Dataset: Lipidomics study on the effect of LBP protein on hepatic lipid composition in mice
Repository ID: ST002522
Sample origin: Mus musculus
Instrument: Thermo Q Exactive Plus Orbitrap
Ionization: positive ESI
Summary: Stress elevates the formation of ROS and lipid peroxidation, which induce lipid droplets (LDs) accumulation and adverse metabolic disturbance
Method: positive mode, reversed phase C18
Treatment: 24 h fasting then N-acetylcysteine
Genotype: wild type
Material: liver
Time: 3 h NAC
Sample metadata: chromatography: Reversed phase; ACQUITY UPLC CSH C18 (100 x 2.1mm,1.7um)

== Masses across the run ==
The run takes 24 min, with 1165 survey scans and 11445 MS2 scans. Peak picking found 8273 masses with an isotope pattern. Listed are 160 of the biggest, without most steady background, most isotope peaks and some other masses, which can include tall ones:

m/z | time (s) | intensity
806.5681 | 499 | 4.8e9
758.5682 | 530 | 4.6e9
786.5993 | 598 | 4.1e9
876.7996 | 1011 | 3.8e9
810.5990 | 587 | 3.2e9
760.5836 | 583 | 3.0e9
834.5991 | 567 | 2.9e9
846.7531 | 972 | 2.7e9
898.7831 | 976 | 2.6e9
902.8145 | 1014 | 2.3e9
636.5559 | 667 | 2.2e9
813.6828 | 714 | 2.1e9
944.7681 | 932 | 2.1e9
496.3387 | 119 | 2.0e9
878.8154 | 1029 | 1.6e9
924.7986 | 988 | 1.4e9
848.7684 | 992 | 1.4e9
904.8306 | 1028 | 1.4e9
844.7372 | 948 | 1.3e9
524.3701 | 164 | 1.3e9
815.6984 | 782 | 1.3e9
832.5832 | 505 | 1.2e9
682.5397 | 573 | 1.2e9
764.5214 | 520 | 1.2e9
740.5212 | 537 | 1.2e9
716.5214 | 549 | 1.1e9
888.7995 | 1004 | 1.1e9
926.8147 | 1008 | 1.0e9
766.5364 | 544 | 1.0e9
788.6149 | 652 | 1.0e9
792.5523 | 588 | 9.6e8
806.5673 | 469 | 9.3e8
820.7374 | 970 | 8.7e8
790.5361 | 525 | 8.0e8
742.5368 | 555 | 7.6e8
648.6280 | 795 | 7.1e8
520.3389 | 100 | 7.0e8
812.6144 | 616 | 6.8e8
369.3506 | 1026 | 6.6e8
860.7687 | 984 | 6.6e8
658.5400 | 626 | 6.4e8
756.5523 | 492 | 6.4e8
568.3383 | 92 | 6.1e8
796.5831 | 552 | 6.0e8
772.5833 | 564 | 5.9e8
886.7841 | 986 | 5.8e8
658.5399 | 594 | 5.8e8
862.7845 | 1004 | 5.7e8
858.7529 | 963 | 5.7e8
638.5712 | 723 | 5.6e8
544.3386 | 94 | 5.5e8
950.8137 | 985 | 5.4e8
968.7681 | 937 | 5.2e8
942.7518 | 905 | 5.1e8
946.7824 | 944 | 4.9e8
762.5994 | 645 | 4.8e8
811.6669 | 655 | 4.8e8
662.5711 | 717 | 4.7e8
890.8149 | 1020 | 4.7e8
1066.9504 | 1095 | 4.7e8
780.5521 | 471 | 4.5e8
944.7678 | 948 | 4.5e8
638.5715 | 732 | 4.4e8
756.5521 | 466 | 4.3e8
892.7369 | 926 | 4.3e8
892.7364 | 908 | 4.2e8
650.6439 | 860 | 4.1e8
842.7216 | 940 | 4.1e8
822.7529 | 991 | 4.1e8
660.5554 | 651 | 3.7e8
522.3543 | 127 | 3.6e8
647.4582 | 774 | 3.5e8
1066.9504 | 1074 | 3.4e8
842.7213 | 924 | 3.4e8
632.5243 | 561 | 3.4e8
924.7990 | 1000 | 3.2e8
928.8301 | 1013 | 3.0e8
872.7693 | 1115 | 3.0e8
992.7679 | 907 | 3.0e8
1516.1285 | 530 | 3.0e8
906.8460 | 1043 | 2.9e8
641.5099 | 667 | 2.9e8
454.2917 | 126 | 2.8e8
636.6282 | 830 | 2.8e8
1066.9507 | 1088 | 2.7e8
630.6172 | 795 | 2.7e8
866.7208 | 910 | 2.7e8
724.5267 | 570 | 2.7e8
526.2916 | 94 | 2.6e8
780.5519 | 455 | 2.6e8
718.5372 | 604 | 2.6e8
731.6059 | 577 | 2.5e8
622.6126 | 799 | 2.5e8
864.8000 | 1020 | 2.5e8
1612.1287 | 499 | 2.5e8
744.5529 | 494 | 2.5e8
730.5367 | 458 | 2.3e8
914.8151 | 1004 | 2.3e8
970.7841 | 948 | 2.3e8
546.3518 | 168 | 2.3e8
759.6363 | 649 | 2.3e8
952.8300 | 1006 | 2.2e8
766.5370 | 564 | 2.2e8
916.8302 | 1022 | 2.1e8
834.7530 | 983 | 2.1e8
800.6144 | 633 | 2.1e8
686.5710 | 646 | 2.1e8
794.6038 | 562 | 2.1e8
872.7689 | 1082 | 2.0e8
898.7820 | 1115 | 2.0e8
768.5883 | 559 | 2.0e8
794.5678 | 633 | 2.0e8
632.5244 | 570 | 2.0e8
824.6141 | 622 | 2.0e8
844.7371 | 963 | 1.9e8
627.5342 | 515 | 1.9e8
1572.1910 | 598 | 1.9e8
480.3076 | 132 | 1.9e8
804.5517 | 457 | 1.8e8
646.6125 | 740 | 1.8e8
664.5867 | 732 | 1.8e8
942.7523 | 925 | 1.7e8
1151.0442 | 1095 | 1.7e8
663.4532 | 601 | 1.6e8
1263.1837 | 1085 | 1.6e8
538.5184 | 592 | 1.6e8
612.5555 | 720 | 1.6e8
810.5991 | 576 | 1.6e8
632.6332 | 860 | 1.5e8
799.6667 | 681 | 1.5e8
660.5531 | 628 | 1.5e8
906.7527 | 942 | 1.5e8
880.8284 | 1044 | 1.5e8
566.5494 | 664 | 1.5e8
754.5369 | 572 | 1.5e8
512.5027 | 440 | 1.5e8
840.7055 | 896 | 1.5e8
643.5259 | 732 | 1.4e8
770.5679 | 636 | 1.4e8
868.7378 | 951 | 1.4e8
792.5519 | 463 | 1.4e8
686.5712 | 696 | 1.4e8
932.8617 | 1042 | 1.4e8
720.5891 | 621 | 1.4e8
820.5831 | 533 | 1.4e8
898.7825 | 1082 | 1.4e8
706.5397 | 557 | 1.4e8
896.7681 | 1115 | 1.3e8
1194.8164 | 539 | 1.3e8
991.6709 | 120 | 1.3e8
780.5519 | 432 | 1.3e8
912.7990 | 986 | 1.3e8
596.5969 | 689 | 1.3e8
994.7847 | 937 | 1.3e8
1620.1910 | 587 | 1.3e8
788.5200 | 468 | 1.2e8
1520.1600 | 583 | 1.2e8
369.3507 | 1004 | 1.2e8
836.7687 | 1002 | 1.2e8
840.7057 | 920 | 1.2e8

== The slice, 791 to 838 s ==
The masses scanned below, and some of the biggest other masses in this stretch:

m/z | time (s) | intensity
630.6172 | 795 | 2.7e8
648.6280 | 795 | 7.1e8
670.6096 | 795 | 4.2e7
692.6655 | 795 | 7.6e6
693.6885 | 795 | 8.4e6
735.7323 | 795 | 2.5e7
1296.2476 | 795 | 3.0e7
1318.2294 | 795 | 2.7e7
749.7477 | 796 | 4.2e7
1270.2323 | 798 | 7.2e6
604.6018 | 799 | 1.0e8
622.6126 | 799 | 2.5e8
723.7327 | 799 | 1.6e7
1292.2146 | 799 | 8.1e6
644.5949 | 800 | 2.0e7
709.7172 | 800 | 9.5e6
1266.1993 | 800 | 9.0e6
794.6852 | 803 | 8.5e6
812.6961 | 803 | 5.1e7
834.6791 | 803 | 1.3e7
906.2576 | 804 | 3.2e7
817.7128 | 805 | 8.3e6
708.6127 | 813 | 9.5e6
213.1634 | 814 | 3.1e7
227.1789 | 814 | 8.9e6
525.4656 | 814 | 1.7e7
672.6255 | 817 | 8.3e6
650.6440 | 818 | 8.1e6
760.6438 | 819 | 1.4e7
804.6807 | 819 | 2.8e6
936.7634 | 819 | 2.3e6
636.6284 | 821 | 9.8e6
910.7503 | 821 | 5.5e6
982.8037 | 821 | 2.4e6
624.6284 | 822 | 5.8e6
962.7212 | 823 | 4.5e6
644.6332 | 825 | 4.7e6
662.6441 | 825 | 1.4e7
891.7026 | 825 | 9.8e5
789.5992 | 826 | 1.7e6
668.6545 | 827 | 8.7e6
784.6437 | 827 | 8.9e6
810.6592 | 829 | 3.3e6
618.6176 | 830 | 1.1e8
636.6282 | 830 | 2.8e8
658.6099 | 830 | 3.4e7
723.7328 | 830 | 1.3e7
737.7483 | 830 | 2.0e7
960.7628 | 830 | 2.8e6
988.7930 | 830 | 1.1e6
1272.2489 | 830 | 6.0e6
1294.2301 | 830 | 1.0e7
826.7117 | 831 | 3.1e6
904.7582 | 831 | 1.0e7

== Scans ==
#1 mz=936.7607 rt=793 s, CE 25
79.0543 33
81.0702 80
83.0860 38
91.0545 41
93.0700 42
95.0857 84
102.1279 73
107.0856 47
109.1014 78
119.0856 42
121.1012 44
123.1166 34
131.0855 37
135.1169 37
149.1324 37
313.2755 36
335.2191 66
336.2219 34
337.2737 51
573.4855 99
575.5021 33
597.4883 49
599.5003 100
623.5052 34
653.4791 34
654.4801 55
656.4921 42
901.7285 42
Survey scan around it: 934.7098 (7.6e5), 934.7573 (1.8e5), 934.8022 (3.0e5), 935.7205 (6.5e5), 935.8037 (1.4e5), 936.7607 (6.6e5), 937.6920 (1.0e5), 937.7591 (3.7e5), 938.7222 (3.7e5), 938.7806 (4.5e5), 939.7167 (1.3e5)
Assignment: Mass differences fit H2O + NH3 to 901.7285. Small ions: 149.1324 C11H17+, 135.1169 C10H15+, 131.0855 C10H11+, 123.1166 C9H15+, 121.1012 C9H13+, 119.0856 C9H11+, 109.1014 C8H13+, 107.0856 C8H11+, 102.1279 C6H16N+, 95.0857 C7H11+, 93.0700 C7H9+, 91.0545 C7H7+, 83.0860 C6H11+, 81.0702 C6H9+, 79.0543 C6H7+. Possible markers: 91.0545 (benzyl or tropylium).

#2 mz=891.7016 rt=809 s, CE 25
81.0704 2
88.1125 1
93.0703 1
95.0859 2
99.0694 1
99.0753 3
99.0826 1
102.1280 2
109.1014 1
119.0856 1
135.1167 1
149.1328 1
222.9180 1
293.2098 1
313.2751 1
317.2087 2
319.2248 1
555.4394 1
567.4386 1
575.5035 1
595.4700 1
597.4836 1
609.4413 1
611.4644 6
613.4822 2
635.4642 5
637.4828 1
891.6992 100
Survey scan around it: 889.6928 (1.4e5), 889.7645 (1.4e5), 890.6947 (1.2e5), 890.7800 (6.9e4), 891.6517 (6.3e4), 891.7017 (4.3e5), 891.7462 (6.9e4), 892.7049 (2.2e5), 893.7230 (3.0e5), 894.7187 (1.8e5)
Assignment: Small ions: 149.1328 C11H17+, 135.1167 C10H15+, 119.0856 C9H11+, 109.1014 C8H13+, 102.1280 C6H16N+, 95.0859 C7H11+, 93.0703 C7H9+, 88.1125 C5H14N+, 81.0704 C6H9+.

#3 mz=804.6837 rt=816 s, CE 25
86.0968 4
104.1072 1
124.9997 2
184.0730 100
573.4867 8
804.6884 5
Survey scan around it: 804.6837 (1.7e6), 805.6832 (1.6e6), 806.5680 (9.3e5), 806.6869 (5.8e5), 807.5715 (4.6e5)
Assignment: ether phosphatidylcholine; PC O-38:0; C46H94NO7P; [M+H]+.
Annotated peaks:
  184.0730 = C5H15NO4P+
  804.6884 = C46H95NO7P+ precursor

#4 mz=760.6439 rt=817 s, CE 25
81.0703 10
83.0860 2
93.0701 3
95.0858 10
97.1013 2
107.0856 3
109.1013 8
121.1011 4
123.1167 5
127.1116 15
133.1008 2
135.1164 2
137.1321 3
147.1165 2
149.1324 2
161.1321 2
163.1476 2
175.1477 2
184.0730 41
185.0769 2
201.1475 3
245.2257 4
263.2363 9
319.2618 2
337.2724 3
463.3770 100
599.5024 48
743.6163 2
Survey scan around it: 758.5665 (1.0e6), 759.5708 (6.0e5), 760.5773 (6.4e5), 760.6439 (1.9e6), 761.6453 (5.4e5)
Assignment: Lipid: TG 44:4 (C47H82O6, [M+NH4]+).
Annotated peaks:
  81.0703 = C6H9+
  95.0858 = C7H11+
  109.1013 = C8H13+
  123.1167 = C9H15+
  127.1116 = C8H15O+
  463.3770 = C29H51O4+
  599.5024 = C39H67O4+

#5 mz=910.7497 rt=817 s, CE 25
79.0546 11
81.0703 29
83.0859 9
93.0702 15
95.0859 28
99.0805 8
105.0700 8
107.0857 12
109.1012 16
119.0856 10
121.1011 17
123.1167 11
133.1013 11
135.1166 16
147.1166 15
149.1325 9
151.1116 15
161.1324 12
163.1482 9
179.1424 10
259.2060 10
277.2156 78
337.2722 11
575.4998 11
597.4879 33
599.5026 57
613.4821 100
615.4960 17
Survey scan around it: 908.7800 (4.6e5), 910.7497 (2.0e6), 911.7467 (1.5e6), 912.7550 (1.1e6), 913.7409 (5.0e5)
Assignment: Tentative composition C57H100NO7+.
Annotated peaks:
  79.0546 = C6H7+
  81.0703 = C6H9+
  83.0859 = C6H11+
  93.0702 = C7H9+
  95.0859 = C7H11+
  99.0805 = C6H11O+
  105.0700 = C8H9+
  107.0857 = C8H11+
  109.1012 = C8H13+
  119.0856 = C9H11+
  121.1011 = C9H13+
  123.1167 = C9H15+
  133.1013 = C10H13+
  135.1166 = C10H15+
  147.1166 = C11H15+
  149.1325 = C11H17+
  151.1116 = C10H15O+
  161.1324 = C12H17+
  163.1482 = C12H19+
  259.2060 = C18H27O+
  277.2156 = C18H29O2+
  597.4879 = C39H65O4+
  599.5026 = C39H67O4+
  613.4821 = C39H65O5+

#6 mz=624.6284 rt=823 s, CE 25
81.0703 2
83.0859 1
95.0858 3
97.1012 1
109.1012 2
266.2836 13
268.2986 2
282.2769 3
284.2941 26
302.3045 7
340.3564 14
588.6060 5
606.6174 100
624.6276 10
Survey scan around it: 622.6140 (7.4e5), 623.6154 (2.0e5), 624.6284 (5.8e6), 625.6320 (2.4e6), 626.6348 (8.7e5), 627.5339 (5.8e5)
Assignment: C40H81NO3, seen as [M+H]+: Cer 40:0;O2. Only the total of carbons and double bonds is known.
Annotated peaks:
  95.0858 = C7H11+
  97.1012 = C7H13+
  109.1012 = C8H13+
  266.2836 = C18H36N+
  284.2941 = C18H38NO+
  606.6174 = C40H80NO2+ (loss of H2O)
  624.6276 = C40H82NO3+ precursor

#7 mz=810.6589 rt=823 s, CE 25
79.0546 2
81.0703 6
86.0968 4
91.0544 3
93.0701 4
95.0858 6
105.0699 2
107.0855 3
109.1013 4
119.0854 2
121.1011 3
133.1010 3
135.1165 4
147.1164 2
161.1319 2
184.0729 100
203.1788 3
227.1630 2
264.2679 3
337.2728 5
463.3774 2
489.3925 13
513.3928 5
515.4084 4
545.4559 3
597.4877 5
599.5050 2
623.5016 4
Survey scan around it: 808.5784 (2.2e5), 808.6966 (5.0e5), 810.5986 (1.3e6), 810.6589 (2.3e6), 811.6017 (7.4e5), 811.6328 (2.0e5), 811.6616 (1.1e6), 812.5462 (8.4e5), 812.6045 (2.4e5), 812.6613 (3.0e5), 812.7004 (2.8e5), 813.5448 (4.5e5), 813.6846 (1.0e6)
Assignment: Small ions: 95.0858 C7H11+, 81.0703 C6H9+.

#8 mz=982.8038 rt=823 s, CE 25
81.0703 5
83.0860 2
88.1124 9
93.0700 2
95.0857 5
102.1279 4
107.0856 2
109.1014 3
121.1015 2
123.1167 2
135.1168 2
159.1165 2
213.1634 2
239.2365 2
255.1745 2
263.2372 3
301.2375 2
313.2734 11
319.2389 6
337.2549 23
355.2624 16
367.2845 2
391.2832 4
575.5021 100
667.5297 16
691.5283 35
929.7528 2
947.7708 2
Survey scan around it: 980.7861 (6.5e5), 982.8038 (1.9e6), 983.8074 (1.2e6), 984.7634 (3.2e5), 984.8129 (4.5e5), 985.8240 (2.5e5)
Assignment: Small ions: 95.0857 C7H11+, 88.1124 C5H14N+.

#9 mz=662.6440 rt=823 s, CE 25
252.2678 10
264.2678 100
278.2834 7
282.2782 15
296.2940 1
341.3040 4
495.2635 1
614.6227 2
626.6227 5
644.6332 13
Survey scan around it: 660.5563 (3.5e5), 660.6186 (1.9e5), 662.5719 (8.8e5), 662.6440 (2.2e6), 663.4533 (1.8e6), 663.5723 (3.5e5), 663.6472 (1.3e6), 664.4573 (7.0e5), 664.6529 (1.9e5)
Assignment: Level 3: Cer 18:1;O2/25:1 | C43H83NO3 | [M+H]+.
Annotated peaks:
  626.6227 = C43H80NO+ (loss of 2 H2O)
  644.6332 = C43H82NO2+ (loss of H2O)

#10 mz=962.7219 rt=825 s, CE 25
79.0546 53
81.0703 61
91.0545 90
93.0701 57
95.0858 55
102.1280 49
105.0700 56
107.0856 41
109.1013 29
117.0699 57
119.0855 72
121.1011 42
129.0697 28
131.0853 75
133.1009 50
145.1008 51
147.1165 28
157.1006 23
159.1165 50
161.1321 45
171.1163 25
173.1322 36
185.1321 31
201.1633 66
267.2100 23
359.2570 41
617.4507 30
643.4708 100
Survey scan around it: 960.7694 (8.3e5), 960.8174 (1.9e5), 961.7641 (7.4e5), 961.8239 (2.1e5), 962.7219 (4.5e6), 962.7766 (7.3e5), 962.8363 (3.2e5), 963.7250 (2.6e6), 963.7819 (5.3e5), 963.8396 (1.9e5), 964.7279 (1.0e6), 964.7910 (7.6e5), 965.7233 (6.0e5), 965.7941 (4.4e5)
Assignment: Ion formula C63H96NO6+; adduct and structure open. Class: Glycerolipids.
Annotated peaks:
  79.0546 = C6H7+
  81.0703 = C6H9+
  91.0545 = C7H7+
  93.0701 = C7H9+
  95.0858 = C7H11+
  105.0700 = C8H9+
  107.0856 = C8H11+
  109.1013 = C8H13+
  117.0699 = C9H9+
  119.0855 = C9H11+
  121.1011 = C9H13+
  129.0697 = C10H9+
  131.0853 = C10H11+
  133.1009 = C10H13+
  145.1008 = C11H13+
  147.1165 = C11H15+
  157.1006 = C12H13+
  159.1165 = C12H15+
  161.1321 = C12H17+
  171.1163 = C13H15+
  173.1322 = C13H17+
  185.1321 = C14H17+
  201.1633 = C15H21+
  643.4708 = C43H63O4+

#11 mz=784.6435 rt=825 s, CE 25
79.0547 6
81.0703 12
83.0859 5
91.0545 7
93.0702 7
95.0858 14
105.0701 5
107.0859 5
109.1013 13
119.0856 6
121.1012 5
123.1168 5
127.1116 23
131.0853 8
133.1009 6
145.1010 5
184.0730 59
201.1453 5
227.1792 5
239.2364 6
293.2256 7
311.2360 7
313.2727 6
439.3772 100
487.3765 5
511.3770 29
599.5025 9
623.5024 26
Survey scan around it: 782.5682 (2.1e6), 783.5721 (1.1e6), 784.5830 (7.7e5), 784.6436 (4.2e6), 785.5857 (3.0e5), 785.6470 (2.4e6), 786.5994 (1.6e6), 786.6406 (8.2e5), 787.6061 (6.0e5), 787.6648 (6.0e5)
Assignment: Lipid: TG 46:6 (C49H82O6, [M+NH4]+).
Annotated peaks:
  79.0547 = C6H7+
  81.0703 = C6H9+
  83.0859 = C6H11+
  91.0545 = C7H7+
  93.0702 = C7H9+
  95.0858 = C7H11+
  105.0701 = C8H9+
  107.0859 = C8H11+
  109.1013 = C8H13+
  119.0856 = C9H11+
  121.1012 = C9H13+
  123.1168 = C9H15+
  127.1116 = C8H15O+
  131.0853 = C10H11+
  133.1009 = C10H13+
  145.1010 = C11H13+
  227.1792 = C17H23+
  239.2364 = C16H31O+
  439.3772 = C27H51O4+
  511.3770 = C33H51O4+
  599.5025 = C39H67O4+
  623.5024 = C41H67O4+

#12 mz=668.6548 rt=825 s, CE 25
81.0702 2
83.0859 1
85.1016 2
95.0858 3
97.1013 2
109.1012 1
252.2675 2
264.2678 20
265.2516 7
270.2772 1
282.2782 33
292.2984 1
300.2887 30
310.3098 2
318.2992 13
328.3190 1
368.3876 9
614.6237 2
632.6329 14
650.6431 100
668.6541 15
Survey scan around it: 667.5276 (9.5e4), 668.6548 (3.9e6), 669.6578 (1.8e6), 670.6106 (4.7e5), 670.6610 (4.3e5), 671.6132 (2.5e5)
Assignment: Tentatively the lipid Cer 42:0;O3 (C42H85NO4, [M+H]+). This spectrum alone may not be enough to confirm it.
Annotated peaks:
  632.6329 = C42H82NO2+ (loss of 2 H2O)
  650.6431 = C42H84NO3+ (loss of H2O)
  668.6541 = C42H86NO4+ precursor

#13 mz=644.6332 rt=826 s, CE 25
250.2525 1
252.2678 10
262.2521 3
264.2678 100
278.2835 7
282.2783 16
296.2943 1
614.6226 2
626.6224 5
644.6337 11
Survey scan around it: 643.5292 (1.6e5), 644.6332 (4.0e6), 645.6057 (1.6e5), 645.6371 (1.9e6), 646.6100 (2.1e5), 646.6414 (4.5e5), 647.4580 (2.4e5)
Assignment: Comes out with scan 9, and together they fit one molecule, C43H83NO3, as [M+H]+ there and [M+H-H2O]+ here. ceramide; Cer 18:1;O2/25:1; C43H83NO3; [M+H-H2O]+.
Annotated peaks:
  626.6224 = C43H80NO+ (loss of H2O)
  644.6337 = C43H82NO2+ precursor

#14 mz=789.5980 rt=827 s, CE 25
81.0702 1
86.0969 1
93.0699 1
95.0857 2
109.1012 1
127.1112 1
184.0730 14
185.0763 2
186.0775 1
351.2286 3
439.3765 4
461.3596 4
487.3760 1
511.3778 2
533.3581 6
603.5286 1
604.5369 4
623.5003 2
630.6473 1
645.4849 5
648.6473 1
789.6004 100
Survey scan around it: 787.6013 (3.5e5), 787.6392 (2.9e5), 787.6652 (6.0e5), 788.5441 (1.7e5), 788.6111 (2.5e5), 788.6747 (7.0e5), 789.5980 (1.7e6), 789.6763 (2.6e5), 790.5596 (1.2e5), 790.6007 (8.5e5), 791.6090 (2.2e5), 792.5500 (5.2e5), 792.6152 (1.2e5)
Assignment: Comes out with scan 11, and together they fit one molecule, C49H82O6, as [M+NH4]+ there and [M+Na]+ here. Going by this scan only: Small ions: 109.1012 C8H13+, 95.0857 C7H11+, 81.0702 C6H9+.

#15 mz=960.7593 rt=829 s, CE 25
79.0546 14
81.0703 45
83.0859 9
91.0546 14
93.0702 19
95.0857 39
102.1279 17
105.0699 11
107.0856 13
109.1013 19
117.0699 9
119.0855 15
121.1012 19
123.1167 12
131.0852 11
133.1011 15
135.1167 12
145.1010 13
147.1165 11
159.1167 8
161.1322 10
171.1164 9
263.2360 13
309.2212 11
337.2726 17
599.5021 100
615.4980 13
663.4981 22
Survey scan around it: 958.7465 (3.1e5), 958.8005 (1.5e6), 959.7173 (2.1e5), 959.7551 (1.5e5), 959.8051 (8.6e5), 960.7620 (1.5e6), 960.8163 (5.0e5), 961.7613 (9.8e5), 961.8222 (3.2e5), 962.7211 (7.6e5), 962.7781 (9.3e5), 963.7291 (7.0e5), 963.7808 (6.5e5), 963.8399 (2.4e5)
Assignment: Tentative composition C61H102NO7+.
Annotated peaks:
  79.0546 = C6H7+
  81.0703 = C6H9+
  83.0859 = C6H11+
  91.0546 = C7H7+
  93.0702 = C7H9+
  95.0857 = C7H11+
  105.0699 = C8H9+
  107.0856 = C8H11+
  109.1013 = C8H13+
  117.0699 = C9H9+
  119.0855 = C9H11+
  121.1012 = C9H13+
  123.1167 = C9H15+
  131.0852 = C10H11+
  133.1011 = C10H13+
  135.1167 = C10H15+
  145.1010 = C11H13+
  147.1165 = C11H15+
  159.1167 = C12H15+
  161.1322 = C12H17+
  171.1164 = C13H15+
  309.2212 = C22H29O+
  599.5021 = C39H67O4+
  615.4980 = C39H67O5+
  663.4981 = C43H67O5+

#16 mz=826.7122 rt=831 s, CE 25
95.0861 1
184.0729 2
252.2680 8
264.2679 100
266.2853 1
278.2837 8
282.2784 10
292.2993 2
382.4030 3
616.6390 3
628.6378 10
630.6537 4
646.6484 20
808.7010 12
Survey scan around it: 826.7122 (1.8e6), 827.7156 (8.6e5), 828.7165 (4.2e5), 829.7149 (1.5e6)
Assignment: [M+H]+ of HexCer 18:1;O2/25:0, C49H95NO8 (rule-based lipid annotation).
Annotated peaks:
  252.2680 = C17H34N+
  278.2837 = C19H36N+
  628.6378 = C43H82NO+
  646.6484 = C43H84NO2+
  808.7010 = C49H94NO7+ (loss of H2O)

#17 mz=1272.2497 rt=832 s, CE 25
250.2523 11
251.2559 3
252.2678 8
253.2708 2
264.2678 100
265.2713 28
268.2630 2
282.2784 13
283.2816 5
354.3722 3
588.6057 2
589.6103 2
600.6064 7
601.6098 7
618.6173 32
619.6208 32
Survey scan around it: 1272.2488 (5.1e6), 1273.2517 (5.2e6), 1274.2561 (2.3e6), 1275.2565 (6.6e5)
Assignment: Tentative composition C82H163N2O6+. This ion alone may not settle the call.

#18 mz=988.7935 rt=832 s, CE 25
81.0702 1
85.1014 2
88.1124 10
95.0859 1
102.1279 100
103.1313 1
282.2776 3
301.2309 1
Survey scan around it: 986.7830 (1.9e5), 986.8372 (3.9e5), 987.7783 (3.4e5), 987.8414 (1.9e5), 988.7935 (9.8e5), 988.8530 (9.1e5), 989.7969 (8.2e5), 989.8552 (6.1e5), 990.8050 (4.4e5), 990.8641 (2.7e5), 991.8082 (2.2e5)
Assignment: Small ions: 102.1279 C6H16N+, 88.1124 C5H14N+.

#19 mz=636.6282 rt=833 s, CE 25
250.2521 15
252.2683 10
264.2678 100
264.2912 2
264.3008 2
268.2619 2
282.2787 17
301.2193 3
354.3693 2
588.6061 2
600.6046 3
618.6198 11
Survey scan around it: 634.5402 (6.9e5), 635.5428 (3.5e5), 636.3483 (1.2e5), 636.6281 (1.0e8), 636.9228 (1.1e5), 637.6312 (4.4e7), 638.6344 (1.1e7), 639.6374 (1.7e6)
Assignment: Level 3: Cer 18:1;O2/23:0 | C41H81NO3 | [M+H]+.
Annotated peaks:
  252.2683 = C17H34N+
  282.2787 = C18H36NO+
  618.6198 = C41H80NO2+ (loss of H2O)

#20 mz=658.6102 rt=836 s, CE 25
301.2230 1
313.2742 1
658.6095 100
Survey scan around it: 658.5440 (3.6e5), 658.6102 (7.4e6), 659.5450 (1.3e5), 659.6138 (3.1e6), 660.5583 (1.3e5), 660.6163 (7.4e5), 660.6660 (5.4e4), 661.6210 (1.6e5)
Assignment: Elutes with scan 19, and together they fit one molecule, C41H81NO3, as [M+H]+ there and [M+Na]+ here. Lipid Cer 41:1;O2 (C41H81NO3, [M+Na]+); chains and positions are not fixed. This ion alone may not settle the call.
Annotated peaks:
  313.2742 = C19H37O3+
  658.6095 = C41H81NNaO3+ precursor

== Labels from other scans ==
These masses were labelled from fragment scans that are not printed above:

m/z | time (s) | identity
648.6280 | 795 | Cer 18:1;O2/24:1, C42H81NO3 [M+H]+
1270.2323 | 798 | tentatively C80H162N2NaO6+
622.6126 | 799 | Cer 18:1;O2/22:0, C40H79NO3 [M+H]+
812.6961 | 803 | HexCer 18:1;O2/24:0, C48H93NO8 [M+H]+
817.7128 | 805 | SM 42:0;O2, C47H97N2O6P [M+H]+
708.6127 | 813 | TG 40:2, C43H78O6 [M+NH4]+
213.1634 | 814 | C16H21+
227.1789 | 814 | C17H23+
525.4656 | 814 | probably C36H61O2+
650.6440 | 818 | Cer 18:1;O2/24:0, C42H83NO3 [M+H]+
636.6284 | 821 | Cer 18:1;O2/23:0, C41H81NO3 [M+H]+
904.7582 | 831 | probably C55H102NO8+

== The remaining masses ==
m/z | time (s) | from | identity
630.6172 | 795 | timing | probably [M+H-H2O]+ of the molecule that gives 648.6280 (Cer 18:1;O2/24:1)
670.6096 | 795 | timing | probably [M+Na]+ of the molecule that gives 648.6280 (Cer 18:1;O2/24:1)
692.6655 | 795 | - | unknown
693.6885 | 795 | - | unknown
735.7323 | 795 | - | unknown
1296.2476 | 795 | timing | probably [2M+H]+ of the molecule that gives 648.6280 (Cer 18:1;O2/24:1)
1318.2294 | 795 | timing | probably [2M+Na]+ of the molecule that gives 648.6280 (Cer 18:1;O2/24:1)
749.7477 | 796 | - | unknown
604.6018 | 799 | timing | probably [M+H-H2O]+ of the molecule that gives 622.6126 (Cer 18:1;O2/22:0)
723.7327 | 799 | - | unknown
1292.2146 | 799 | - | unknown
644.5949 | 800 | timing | probably [M+Na]+ of the molecule that gives 622.6126 (Cer 18:1;O2/22:0)
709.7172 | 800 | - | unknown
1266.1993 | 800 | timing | probably [2M+Na]+ of the molecule that gives 622.6126 (Cer 18:1;O2/22:0)
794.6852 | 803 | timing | probably [M+H-H2O]+ of the molecule that gives 812.6961 (HexCer 18:1;O2/24:0)
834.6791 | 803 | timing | probably [M+Na]+ of the molecule that gives 812.6961 (HexCer 18:1;O2/24:0)
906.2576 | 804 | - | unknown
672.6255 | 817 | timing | probably [M+Na]+ of the molecule that gives 650.6440 (Cer 18:1;O2/24:0)
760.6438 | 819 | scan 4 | TG 44:4, C47H82O6 [M+NH4]+
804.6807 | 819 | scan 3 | PC O-38:0, C46H94NO7P [M+H]+
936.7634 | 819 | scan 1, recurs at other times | unknown (perhaps background, or a peak's tail)
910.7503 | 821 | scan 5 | tentatively C57H100NO7+
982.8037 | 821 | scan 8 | unknown
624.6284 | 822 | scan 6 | putatively Cer 40:0;O2, C40H81NO3 [M+H]+
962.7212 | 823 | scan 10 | C63H96NO6+
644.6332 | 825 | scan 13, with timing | probably [M+H-H2O]+ of the molecule that gives 662.6441 (Cer 18:1;O2/25:1)
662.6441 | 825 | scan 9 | Cer 18:1;O2/25:1, C43H83NO3 [M+H]+
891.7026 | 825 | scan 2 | unknown
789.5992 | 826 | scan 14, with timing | probably [M+Na]+ of the molecule that gives 784.6437 (TG 46:6)
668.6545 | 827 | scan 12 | tentatively Cer 42:0;O3, C42H85NO4 [M+H]+
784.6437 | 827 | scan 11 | TG 46:6, C49H82O6 [M+NH4]+
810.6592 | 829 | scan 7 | unknown
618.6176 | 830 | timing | probably [M+H-H2O]+ of the molecule that gives 636.6282 (Cer 18:1;O2/23:0)
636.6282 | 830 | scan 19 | Cer 18:1;O2/23:0, C41H81NO3 [M+H]+
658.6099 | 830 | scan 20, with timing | probably [M+Na]+ of the molecule that gives 636.6282 (Cer 18:1;O2/23:0)
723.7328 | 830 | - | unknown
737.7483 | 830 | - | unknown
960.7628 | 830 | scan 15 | tentatively C61H102NO7+
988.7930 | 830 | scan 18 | unknown
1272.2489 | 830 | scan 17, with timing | probably [2M+H]+ of the molecule that gives 636.6282 (Cer 18:1;O2/23:0)
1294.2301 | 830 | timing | probably [2M+Na]+ of the molecule that gives 636.6282 (Cer 18:1;O2/23:0)
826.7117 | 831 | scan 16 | HexCer 18:1;O2/25:0, C49H95NO8 [M+H]+

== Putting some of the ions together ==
- At 795 s, 5 masses probably come from one molecule, Cer 18:1;O2/24:1 (C42H81NO3): 648.6280 [M+H]+, 670.6096 [M+Na]+, 630.6172 [M+H-H2O]+, 1296.2476 [2M+H]+ and 1318.2294 [2M+Na]+.
- At 799 s, 4 masses probably come from one molecule, Cer 18:1;O2/22:0 (C40H79NO3): 622.6126 [M+H]+, 644.5949 [M+Na]+, 604.6018 [M+H-H2O]+ and 1266.1993 [2M+Na]+.
- At 803 s, 3 masses probably come from one molecule, HexCer 18:1;O2/24:0 (C48H93NO8): 812.6961 [M+H]+, 834.6791 [M+Na]+ and 794.6852 [M+H-H2O]+.
- At 818 s, 2 masses probably come from one molecule, Cer 18:1;O2/24:0 (C42H83NO3): 650.6440 [M+H]+ and 672.6255 [M+Na]+.
- At 825 s, 2 masses probably come from one molecule, Cer 18:1;O2/25:1 (C43H83NO3): 662.6441 [M+H]+ and 644.6332 [M+H-H2O]+.
- At 827 s, 2 masses probably come from one molecule, TG 46:6 (C49H82O6): 784.6437 [M+NH4]+ and 789.5992 [M+Na]+.
- At 830 s, 5 masses probably come from one molecule, Cer 18:1;O2/23:0 (C41H81NO3): 636.6282 [M+H]+, 658.6099 [M+Na]+, 618.6176 [M+H-H2O]+, 1272.2489 [2M+H]+ and 1294.2301 [2M+Na]+.